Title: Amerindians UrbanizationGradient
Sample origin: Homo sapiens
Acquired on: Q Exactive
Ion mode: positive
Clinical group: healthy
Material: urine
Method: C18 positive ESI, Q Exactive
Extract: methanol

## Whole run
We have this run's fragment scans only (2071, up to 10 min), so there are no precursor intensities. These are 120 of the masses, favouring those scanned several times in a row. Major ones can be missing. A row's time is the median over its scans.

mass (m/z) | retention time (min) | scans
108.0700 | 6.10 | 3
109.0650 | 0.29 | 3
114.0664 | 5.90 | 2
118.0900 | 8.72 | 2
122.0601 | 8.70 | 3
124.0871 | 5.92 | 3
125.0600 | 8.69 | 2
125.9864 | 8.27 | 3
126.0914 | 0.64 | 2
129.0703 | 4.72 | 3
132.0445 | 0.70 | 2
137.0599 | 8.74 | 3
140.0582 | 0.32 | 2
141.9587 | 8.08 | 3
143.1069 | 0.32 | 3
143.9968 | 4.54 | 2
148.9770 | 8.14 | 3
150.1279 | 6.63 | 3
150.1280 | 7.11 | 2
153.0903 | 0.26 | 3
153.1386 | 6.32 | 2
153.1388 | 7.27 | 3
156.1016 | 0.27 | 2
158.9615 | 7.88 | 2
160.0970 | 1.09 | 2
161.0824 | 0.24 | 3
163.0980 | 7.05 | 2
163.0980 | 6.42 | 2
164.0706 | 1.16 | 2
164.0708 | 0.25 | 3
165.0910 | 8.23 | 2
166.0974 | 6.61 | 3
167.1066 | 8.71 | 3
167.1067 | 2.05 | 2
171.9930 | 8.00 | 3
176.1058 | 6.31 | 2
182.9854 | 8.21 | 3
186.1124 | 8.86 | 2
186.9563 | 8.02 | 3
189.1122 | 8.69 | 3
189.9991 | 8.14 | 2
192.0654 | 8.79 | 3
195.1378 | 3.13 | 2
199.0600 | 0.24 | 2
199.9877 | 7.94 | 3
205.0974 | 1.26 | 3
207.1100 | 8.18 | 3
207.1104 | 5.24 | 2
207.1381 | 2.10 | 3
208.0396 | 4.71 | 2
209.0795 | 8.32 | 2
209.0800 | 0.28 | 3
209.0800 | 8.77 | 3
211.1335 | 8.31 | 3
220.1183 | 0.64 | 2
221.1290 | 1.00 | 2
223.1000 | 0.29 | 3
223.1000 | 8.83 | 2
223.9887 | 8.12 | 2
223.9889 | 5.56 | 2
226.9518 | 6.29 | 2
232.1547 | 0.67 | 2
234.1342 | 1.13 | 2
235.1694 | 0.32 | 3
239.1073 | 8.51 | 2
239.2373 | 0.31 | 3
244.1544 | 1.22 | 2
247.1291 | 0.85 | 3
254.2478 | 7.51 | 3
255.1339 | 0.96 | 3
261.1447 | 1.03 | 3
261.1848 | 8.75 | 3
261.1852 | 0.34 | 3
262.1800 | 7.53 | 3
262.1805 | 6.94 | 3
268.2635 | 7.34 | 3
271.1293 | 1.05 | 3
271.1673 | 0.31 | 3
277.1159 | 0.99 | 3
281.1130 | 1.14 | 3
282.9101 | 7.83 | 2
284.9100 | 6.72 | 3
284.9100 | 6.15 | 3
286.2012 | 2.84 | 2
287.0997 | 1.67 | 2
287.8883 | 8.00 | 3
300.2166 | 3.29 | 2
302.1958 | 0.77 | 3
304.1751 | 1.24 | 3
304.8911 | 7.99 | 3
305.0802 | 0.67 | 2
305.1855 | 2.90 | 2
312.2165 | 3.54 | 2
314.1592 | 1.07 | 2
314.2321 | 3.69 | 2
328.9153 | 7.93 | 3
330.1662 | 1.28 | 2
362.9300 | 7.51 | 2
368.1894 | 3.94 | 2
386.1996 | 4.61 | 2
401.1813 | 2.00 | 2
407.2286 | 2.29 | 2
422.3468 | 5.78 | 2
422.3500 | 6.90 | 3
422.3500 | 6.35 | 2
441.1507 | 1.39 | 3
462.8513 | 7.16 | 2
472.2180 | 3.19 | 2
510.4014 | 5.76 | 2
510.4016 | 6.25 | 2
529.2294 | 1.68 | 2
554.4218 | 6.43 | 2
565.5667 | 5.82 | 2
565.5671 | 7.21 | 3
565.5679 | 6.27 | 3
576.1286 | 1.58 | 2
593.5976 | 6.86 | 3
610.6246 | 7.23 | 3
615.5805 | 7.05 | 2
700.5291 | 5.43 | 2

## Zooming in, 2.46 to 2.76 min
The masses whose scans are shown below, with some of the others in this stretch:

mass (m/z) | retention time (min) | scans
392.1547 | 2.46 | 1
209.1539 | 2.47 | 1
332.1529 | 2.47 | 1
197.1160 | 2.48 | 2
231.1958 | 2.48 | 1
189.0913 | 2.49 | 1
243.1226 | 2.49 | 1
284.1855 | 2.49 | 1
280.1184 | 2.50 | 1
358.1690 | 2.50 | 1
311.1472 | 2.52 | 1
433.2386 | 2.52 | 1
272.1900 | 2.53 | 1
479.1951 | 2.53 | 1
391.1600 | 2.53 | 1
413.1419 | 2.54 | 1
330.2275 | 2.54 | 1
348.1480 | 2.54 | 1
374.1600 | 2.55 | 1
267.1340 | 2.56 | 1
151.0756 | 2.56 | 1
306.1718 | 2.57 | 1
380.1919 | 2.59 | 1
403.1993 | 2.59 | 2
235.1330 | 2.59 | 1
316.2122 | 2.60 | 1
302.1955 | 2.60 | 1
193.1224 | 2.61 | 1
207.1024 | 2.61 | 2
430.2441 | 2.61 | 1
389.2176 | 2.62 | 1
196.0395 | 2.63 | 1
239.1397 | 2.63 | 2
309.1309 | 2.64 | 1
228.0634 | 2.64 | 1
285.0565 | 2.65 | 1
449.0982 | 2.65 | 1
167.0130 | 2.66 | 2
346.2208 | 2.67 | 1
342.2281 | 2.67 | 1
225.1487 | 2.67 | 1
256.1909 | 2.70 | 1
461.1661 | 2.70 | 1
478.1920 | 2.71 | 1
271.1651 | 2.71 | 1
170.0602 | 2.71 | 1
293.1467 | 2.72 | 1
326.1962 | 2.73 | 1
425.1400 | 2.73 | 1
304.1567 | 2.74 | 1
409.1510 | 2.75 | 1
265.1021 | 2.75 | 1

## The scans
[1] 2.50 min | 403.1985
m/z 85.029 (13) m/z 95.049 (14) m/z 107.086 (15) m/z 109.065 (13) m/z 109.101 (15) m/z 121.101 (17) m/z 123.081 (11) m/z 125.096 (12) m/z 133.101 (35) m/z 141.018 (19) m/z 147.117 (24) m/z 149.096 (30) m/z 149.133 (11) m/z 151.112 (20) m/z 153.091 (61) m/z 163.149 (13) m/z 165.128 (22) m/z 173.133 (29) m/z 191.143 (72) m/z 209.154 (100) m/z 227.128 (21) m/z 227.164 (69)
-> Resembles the [M+H]+ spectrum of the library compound (CC(=O)CCC1=C(C)C(OC2OC(CO)C(O)C(O)C2O)C(O)CC1(C)C, m/z 389.2170); the precursor differs by +O -H2. Ion C19H31O9+, neutral C19H30O9. Treat the relationship as a lead only.
Peak assignments: 85.029 C4H5O2+ | 95.049 C6H7O+ | 107.086 C8H11+ | 109.065 C7H9O+ | 109.101 C8H13+ | 121.101 C9H13+ | 123.081 C8H11O+ | 125.096 C8H13O+ | 133.101 C10H13+ | 141.018 C6H5O4+ | 147.117 C11H15+ | 149.096 C10H13O+ | 149.133 C11H17+ | 151.112 C10H15O+ | 153.091 C9H13O2+ | 163.149 C12H19+ | 173.133 C13H17+ | 191.143 C13H19O+ | 209.154 C13H21O2+ | 227.164 C13H23O3+

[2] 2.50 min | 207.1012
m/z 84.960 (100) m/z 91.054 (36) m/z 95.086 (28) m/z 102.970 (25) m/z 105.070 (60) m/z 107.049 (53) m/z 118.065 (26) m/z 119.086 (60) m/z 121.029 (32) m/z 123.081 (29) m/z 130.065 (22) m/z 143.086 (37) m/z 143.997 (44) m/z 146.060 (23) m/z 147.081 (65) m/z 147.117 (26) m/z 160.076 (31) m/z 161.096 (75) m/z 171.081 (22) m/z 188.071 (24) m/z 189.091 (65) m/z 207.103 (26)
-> Ion formula C12H15O3+; adduct and structure open. Estimated probability 1.00.
Peak assignments: 91.054 C7H7+ | 95.086 C7H11+ | 105.070 C8H9+ | 107.049 C7H7O+ | 119.086 C9H11+ (C3H4O3 lost) | 121.029 C7H5O2+ (C5H10O lost) | 123.081 C8H11O+ (C4H4O2 lost) | 143.086 C11H11+ (CH2O2 + H2O lost) | 147.081 C10H11O+ (C2H4O2 lost) | 161.096 C11H13O+ (CH2O2 lost) | 171.081 C12H11O+ (2 H2O lost) | 189.091 C12H13O2+ (H2O lost) | 207.103 C12H15O3+ (precursor)

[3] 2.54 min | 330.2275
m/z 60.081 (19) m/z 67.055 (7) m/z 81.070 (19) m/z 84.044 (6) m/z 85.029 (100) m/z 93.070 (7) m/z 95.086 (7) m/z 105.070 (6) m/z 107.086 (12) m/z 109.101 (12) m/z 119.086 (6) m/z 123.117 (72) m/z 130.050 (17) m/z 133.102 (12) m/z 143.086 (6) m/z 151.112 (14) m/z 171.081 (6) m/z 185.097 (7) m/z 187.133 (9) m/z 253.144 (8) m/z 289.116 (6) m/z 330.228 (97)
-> [M+H]+ of CAR 10:1;O, C17H31NO5 (rule-based lipid annotation). The places of the oxygens and of any double bond are not determined.
Peak assignments: 60.081 C3H10N+ | 67.055 C5H7+ | 81.070 C6H9+ | 84.044 C4H6NO+ | 85.029 C4H5O2+ | 93.070 C7H9+ | 95.086 C7H11+ | 105.070 C8H9+ | 107.086 C8H11+ | 109.101 C8H13+ | 119.086 C9H11+ | 123.117 C9H15+ | 130.050 C5H8NO3+ | 133.102 C10H13+ | 143.086 C11H11+ | 151.112 C10H15O+ | 171.081 C12H11O+ | 187.133 C10H19O3+ | 253.144 C14H21O4+ | 330.228 C17H32NO5+ (precursor)

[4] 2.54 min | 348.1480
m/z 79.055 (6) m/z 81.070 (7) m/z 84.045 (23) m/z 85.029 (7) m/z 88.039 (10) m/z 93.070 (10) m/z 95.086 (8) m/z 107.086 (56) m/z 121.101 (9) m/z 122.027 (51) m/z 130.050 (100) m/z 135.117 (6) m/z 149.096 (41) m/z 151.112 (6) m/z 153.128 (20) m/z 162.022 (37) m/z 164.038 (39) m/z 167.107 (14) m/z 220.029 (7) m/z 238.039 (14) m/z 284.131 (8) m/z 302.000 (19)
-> Ion C15H26NO6S+, likely [M+H]+ of C15H25NO6S; structure open. A better scan would help confirm this. Estimated probability 0.77.
Peak assignments: 79.055 C6H7+ | 81.070 C6H9+ | 84.045 C4H6NO+ | 85.029 C4H5O2+ | 88.039 C3H6NO2+ | 93.070 C7H9+ | 95.086 C7H11+ | 107.086 C8H11+ | 121.101 C9H13+ | 122.027 C3H8NO2S+ | 130.050 C5H8NO3+ | 135.117 C10H15+ | 149.096 C10H13O+ | 151.112 C10H15O+ | 153.128 C10H17O+ | 162.022 C5H8NO3S+ | 164.038 C5H10NO3S+ | 167.107 C10H15O2+ | 220.029 C7H10NO5S+ | 238.039 C7H12NO6S+ | 284.131 C14H22NO3S+ (CH2O2 + H2O lost)

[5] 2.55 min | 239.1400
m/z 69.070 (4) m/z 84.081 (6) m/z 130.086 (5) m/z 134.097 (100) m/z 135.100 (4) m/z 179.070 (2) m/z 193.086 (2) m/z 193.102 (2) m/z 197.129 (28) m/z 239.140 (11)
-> Ion C12H19N2O3+, likely [M+H]+ of C12H18N2O3; structure open. Estimated probability 0.99. Likely class: Carboxylic acids and derivatives.
Candidates for C12H18N2O3 [M+H]+, with the chance of each: 13% CC(=O)NC(CCCCn1cccc1)C(=O)O (in silico) | 6% CC(=O)c1cccn1CCCCC(N)C(=O)O (in silico) | 81% not listed
Peak assignments: 69.070 C5H9+ | 84.081 C5H10N+ | 130.086 C6H12NO2+ | 134.097 C9H12N+ | 197.129 C10H17N2O2+ (C2H2O lost) | 239.140 C12H19N2O3+ (precursor)

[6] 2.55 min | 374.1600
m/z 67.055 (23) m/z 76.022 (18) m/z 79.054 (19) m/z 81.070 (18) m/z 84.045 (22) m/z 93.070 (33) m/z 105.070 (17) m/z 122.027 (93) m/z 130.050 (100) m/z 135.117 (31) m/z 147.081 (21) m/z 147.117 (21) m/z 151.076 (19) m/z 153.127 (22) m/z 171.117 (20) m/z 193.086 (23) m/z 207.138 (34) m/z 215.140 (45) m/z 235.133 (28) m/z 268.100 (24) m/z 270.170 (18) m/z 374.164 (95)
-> Low-mass fragments fit 171.117 C13H15+, 147.117 C11H15+, 135.117 C10H15+, 130.050 C5H8NO3+, 105.070 C8H9+, 93.070 C7H9+, 84.045 C4H6NO+, 81.070 C6H9+, 79.054 C6H7+, 67.055 C5H7+. No confident formula. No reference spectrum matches.

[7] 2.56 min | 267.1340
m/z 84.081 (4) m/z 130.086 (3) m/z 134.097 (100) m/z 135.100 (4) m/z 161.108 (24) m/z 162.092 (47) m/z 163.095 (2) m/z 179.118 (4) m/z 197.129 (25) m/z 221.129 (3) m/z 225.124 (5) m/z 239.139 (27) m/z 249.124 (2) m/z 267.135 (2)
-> Ion formula C13H19N2O4+; adduct and structure open. Estimated probability 0.98. Likely class: Carboxylic acids and derivatives.
Peak assignments: 134.097 C9H12N+ | 161.108 C10H13N2+ | 162.092 C10H12NO+ | 197.129 C10H17N2O2+ (C3H2O2 lost) | 225.124 C11H17N2O3+ (C2H2O lost) | 239.139 C12H19N2O3+ (CO lost) | 267.135 C13H19N2O4+ (precursor)

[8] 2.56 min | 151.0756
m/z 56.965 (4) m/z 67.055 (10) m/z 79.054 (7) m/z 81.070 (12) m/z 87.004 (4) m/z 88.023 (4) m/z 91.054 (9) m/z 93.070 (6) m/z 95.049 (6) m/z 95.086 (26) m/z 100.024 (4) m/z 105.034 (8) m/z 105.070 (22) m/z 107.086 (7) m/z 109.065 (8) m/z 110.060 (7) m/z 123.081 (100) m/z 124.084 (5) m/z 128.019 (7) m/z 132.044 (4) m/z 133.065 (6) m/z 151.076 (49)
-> Ion formula C9H11O2+; adduct and structure open. Estimated probability 1.00.
Peak assignments: 67.055 C5H7+ (C4H4O2 lost) | 79.054 C6H7+ (C3H4O2 lost) | 81.070 C6H9+ (C3H2O2 lost) | 91.054 C7H7+ (C2H4O2 lost) | 93.070 C7H9+ (C2H2O2 lost) | 95.049 C6H7O+ (C3H4O lost) | 95.086 C7H11+ (C2O2 lost) | 105.034 C7H5O+ (C2H6O lost) | 105.070 C8H9+ (CH2O2 lost) | 107.086 C8H11+ (CO2 lost) | 109.065 C7H9O+ (C2H2O lost) | 123.081 C8H11O+ (CO lost) | 133.065 C9H9O+ (H2O lost) | 151.076 C9H11O2+ (precursor)

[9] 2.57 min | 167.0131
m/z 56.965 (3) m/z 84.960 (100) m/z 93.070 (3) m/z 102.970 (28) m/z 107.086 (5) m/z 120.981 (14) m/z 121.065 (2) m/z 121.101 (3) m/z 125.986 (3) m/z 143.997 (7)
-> Reads as inorganic or metal-containing ion. Estimated probability 0.80.

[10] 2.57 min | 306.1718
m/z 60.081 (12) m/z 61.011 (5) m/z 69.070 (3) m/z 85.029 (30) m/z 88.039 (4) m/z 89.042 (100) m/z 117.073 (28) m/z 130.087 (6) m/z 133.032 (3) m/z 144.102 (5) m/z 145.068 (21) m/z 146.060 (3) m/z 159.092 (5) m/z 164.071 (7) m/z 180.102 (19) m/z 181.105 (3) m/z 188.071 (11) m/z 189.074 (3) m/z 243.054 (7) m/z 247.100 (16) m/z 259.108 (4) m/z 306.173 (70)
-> Ion formula probably C18H20N5+. This spectrum alone may not be enough to confirm it. Much of the strong signal is not assigned to this ion.

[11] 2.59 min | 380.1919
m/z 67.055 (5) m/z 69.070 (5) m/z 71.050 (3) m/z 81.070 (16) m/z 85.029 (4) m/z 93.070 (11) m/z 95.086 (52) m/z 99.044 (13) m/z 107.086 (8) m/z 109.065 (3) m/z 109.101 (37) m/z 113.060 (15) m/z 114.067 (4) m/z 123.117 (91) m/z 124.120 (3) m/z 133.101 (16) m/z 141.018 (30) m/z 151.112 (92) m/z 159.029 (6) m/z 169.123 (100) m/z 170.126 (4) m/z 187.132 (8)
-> Ion C16H30NO9+, likely [M+NH4]+ of C16H26O9; structure open. Estimated probability 0.97.
Peak assignments: 67.055 C5H7+ | 69.070 C5H9+ | 81.070 C6H9+ | 85.029 C4H5O2+ | 93.070 C7H9+ | 95.086 C7H11+ | 99.044 C5H7O2+ | 107.086 C8H11+ | 109.101 C8H13+ | 113.060 C6H9O2+ | 123.117 C9H15+ | 133.101 C10H13+ | 141.018 C6H5O4+ | 151.112 C10H15O+ | 159.029 C6H7O5+ | 169.123 C10H17O2+ | 187.132 C10H19O3+

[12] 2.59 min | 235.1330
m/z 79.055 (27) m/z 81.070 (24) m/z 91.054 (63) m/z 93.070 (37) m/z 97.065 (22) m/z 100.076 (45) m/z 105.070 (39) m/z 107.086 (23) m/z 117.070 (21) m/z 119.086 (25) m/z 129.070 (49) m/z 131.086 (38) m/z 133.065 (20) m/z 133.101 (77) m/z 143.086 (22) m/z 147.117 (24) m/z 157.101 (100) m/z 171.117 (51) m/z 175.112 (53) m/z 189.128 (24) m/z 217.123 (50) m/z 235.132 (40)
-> Ion formula C14H19O3+; adduct and structure open. Estimated probability 1.00.
Peak assignments: 79.055 C6H7+ | 81.070 C6H9+ | 91.054 C7H7+ | 93.070 C7H9+ | 97.065 C6H9O+ | 105.070 C8H9+ | 107.086 C8H11+ | 117.070 C9H9+ | 119.086 C9H11+ | 129.070 C10H9+ | 131.086 C10H11+ | 133.065 C9H9O+ | 133.101 C10H13+ | 143.086 C11H11+ (C3H8O3 lost) | 147.117 C11H15+ (C3H4O3 lost) | 157.101 C12H13+ (C2H6O3 lost) | 171.117 C13H15+ (CH2O2 + H2O lost) | 175.112 C12H15O+ (C2H4O2 lost) | 189.128 C13H17O+ (CH2O2 lost) | 217.123 C14H17O2+ (H2O lost) | 235.132 C14H19O3+ (precursor)

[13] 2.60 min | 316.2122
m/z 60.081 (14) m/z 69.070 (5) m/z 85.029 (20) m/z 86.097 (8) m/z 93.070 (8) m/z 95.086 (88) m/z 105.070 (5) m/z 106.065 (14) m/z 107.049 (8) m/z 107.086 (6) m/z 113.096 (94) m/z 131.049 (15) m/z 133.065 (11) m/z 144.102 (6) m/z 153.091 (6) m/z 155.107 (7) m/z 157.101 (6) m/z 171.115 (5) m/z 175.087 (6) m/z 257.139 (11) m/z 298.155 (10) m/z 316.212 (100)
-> Ion C16H30NO5+, likely [M+H]+ of C16H29NO5; structure open. Estimated probability 0.86.
Peak assignments: 60.081 C3H10N+ | 69.070 C5H9+ | 85.029 C4H5O2+ | 86.097 C5H12N+ | 93.070 C7H9+ | 95.086 C7H11+ | 105.070 C8H9+ | 106.065 C7H8N+ | 107.049 C7H7O+ | 107.086 C8H11+ | 113.096 C7H13O+ | 131.049 C9H7O+ | 133.065 C9H9O+ | 144.102 C7H14NO2+ | 153.091 C9H13O2+ | 155.107 C9H15O2+ | 157.101 C12H13+ | 257.139 C13H21O5+ (C3H9N lost) | 316.212 C16H30NO5+ (precursor)

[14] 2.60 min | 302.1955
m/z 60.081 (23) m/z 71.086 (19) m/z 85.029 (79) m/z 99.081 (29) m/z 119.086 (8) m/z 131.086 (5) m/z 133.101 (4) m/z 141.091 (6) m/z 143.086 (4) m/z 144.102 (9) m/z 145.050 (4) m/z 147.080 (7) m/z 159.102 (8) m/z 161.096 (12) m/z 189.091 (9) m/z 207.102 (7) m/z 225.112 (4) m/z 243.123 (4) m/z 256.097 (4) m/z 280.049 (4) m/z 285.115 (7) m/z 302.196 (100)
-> Fragments are those of a acylcarnitine. Mass fits CAR 8:1;O, C15H27NO5, as [M+H]+.
Peak assignments: 60.081 C3H10N+ | 71.086 C5H11+ | 85.029 C4H5O2+ | 99.081 C6H11O+ | 119.086 C9H11+ | 131.086 C10H11+ | 133.101 C10H13+ | 141.091 C8H13O2+ | 143.086 C11H11+ | 144.102 C7H14NO2+ | 145.050 C6H9O4+ | 147.080 C10H11O+ | 159.102 C8H15O3+ | 161.096 C11H13O+ | 189.091 C12H13O2+ | 207.102 C12H15O3+ | 225.112 C12H17O4+ | 243.123 C12H19O5+ (C3H9N lost) | 302.196 C15H28NO5+ (precursor)

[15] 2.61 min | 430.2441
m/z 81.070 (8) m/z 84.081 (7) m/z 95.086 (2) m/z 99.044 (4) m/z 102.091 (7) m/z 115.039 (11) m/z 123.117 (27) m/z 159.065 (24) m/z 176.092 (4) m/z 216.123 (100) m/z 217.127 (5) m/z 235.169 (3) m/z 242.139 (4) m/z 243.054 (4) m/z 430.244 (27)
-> [M+H]+ of C21H35NO8, probably COC(=O)CCC(=O)OCCN1C(C)(C)CC(OC(=O)CCC(=O)OC)CC1(C)C. Estimated probability 0.78. Likely class: Carboxylic acids and derivatives.
Candidates for C21H35NO8 [M+H]+, with the chance of each: 78% COC(=O)CCC(=O)OCCN1C(C)(C)CC(OC(=O)CCC(=O)OC)CC1(C)C | 22% not listed
Peak assignments: 81.070 C6H9+ | 84.081 C5H10N+ tetrahydropyridinium (piperidine type) | 99.044 C5H7O2+ | 102.091 C5H12NO+ | 115.039 C5H7O3+ (*C(=O)CCC(=O)OC) | 123.117 C9H15+ | 159.065 C7H11O4+ (*CCOC(=O)CCC(=O)OC) | 176.092 C7H14NO4+ | 216.123 C10H18NO4+ | 242.139 C12H20NO4+ | 430.244 C21H36NO8+ (precursor)

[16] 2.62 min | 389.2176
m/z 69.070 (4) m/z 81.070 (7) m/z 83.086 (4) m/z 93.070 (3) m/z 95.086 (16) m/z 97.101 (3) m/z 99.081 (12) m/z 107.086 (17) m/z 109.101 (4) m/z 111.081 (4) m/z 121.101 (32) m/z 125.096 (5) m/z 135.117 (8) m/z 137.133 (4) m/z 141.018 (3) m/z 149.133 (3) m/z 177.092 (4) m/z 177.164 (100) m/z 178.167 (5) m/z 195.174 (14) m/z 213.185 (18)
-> Ion C19H33O8+, likely [M+H]+ of C19H32O8; structure open. Estimated probability 0.86.
Peak assignments: 81.070 C6H9+ | 95.086 C7H11+ | 99.081 C6H11O+ | 107.086 C8H11+ | 109.101 C8H13+ | 121.101 C9H13+ | 125.096 C8H13O+ | 135.117 C10H15+ | 137.133 C10H17+ | 177.164 C13H21+ | 195.174 C13H23O+ | 213.185 C13H25O2+

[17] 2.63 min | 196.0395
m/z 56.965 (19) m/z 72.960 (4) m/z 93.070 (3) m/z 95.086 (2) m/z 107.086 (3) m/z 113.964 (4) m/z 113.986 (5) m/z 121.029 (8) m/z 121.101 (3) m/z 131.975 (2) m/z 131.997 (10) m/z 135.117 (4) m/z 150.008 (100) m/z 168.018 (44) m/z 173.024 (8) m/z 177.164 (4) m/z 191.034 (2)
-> Probably not a sample metabolite as such: calcium adduct ion, CaC6H10N3O2+. Estimated probability 0.67.

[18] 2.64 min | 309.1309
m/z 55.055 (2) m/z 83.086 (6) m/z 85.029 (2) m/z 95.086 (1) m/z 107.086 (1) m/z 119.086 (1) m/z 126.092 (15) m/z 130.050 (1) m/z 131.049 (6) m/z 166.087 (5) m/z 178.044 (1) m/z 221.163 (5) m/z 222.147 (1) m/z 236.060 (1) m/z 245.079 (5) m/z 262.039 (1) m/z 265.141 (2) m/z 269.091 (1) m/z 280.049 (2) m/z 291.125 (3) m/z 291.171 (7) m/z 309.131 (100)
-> Ion formula probably C14H22NaO6+. This ion alone may not settle the call.

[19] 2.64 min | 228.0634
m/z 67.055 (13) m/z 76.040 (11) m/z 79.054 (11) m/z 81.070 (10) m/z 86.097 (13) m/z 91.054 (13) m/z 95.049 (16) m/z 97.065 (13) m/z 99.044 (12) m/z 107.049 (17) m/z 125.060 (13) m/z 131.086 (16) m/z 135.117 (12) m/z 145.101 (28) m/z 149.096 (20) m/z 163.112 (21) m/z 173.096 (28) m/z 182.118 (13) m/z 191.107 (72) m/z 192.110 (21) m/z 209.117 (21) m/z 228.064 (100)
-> Ion formula C11H11NNaO3+; adduct and structure open. This ion alone may not settle the call.

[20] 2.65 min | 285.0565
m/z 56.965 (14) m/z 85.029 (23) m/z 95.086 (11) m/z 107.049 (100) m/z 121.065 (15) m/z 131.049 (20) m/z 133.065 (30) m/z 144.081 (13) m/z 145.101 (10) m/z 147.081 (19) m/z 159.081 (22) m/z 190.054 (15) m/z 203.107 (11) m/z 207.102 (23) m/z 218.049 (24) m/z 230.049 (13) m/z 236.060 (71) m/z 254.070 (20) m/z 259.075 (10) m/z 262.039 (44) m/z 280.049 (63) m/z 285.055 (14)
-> Probably not a sample metabolite as such: calcium adduct ion, CaC12H18O3Cl+. Estimated probability 0.58.

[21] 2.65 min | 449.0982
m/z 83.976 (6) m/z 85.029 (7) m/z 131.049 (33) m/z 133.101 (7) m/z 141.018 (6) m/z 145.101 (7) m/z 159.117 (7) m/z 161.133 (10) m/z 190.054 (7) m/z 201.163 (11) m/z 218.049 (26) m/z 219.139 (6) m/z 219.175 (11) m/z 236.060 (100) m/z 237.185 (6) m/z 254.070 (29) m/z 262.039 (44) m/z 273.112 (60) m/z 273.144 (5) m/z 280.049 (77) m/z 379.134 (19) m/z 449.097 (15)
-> Low-mass fragments fit 161.133 C12H17+, 159.117 C12H15+, 145.101 C11H13+, 133.101 C10H13+, 85.029 C4H5O2+. Ranked ion formulas (unconfirmed): C19H23NaO9P+, score 0.10; C15H23N4O8P2+, score 0.09. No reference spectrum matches.

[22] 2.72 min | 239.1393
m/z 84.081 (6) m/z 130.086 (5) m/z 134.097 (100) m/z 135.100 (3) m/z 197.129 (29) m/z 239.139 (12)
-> Ion C12H19N2O3+, likely [M+H]+ of C12H18N2O3; structure open. Estimated probability 1.00. Likely class: Carboxylic acids and derivatives.
Candidates for C12H18N2O3 [M+H]+, with the chance of each: 13% CC(=O)NC(CCCCn1cccc1)C(=O)O (in silico) | 6% CC(=O)c1cccn1CCCCC(N)C(=O)O (in silico) | 81% not listed
Peak assignments: 84.081 C5H10N+ | 130.086 C6H12NO2+ | 134.097 C9H12N+ | 197.129 C10H17N2O2+ (C2H2O lost) | 239.139 C12H19N2O3+ (precursor)

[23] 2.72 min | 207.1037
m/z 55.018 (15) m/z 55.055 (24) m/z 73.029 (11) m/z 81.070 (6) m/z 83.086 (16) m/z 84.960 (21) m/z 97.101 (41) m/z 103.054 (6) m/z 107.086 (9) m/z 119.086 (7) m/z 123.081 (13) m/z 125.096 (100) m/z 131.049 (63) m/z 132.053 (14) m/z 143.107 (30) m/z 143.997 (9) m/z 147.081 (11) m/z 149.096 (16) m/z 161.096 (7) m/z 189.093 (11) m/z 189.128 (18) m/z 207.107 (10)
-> Ion C12H15O3+, likely [M+H]+ of C12H14O3; structure open. Estimated probability 0.74.
Peak assignments: 55.018 C3H3O+ | 55.055 C4H7+ | 73.029 C3H5O2+ | 81.070 C6H9+ | 83.086 C6H11+ | 103.054 C8H7+ | 107.086 C8H11+ | 119.086 C9H11+ (C3H4O3 lost) | 123.081 C8H11O+ (C4H4O2 lost) | 125.096 C8H13O+ (C4H2O2 lost) | 131.049 C9H7O+ (C3H8O2 lost) | 147.081 C10H11O+ (C2H4O2 lost) | 149.096 C10H13O+ (C2H2O2 lost) | 161.096 C11H13O+ (CH2O2 lost)

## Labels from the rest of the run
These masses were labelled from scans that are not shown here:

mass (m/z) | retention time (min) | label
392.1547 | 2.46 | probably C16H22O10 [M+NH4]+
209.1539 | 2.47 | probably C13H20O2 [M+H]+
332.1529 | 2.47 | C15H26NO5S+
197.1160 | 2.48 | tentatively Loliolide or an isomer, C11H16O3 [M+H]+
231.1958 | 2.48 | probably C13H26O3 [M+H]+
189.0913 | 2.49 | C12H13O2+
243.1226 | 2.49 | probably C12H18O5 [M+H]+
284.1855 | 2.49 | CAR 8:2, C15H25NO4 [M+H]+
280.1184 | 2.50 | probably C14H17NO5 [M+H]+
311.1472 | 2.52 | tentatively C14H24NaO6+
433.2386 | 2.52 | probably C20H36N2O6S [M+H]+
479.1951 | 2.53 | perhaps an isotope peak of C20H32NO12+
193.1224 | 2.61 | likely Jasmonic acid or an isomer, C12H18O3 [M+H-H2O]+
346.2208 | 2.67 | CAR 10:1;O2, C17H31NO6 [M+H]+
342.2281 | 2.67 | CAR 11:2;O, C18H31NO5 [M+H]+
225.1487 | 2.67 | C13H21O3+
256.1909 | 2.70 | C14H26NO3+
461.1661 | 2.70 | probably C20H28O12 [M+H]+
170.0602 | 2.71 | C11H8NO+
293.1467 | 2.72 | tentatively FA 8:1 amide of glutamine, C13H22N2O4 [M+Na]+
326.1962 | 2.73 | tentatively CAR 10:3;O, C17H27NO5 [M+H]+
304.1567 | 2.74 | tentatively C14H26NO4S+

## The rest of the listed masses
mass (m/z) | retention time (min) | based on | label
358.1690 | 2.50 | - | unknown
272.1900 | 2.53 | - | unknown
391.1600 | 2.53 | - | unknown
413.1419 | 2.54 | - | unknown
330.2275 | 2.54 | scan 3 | CAR 10:1;O, C17H31NO5 [M+H]+
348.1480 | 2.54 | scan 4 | probably C15H25NO6S [M+H]+
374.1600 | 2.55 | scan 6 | unknown
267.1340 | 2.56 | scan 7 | C13H19N2O4+
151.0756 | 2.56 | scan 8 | C9H11O2+
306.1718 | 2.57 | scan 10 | tentatively C18H20N5+ (the spectrum may be mixed)
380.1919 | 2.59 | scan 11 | probably C16H26O9 [M+NH4]+
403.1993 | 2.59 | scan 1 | probably C19H30O9 [M+H]+
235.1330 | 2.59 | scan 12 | C14H19O3+
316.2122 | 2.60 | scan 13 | probably C16H29NO5 [M+H]+
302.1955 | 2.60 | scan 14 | CAR 8:1;O, C15H27NO5 [M+H]+
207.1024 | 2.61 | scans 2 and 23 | probably C12H14O3 [M+H]+
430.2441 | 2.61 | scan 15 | likely COC(=O)CCC(=O)OCCN1C(C)(C)CC(OC(=O)CCC(=O)OC)CC1(C)C, C21H35NO8 [M+H]+, usually a lab contaminant
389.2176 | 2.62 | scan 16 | probably C19H32O8 [M+H]+
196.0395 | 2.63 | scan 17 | probably a calcium adduct ion
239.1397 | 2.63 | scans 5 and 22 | probably C12H18N2O3 [M+H]+
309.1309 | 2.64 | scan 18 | tentatively C14H22NaO6+
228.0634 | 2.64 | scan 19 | probably C11H11NNaO3+
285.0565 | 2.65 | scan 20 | probably a calcium adduct ion
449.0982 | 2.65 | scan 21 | unknown
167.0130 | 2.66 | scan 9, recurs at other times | probably an inorganic or metal-containing ion (perhaps background, or a peak's tail)
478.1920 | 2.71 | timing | probably [M+NH4]+ of the molecule that gives 461.1661 (C20H28O12)
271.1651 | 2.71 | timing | probably [M+H]+ of the molecule that gives 293.1467 (tentatively FA 8:1 amide of glutamine)
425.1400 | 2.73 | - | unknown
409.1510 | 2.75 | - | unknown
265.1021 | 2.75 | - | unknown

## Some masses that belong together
- At 2.70 min, 2 masses probably come from one molecule, C20H28O12: 461.1661 [M+H]+ and 478.1920 [M+NH4]+.
- At 2.72 min, 2 masses probably come from one molecule, tentatively FA 8:1 amide of glutamine (C13H22N2O4): 293.1467 [M+Na]+ and 271.1651 [M+H]+.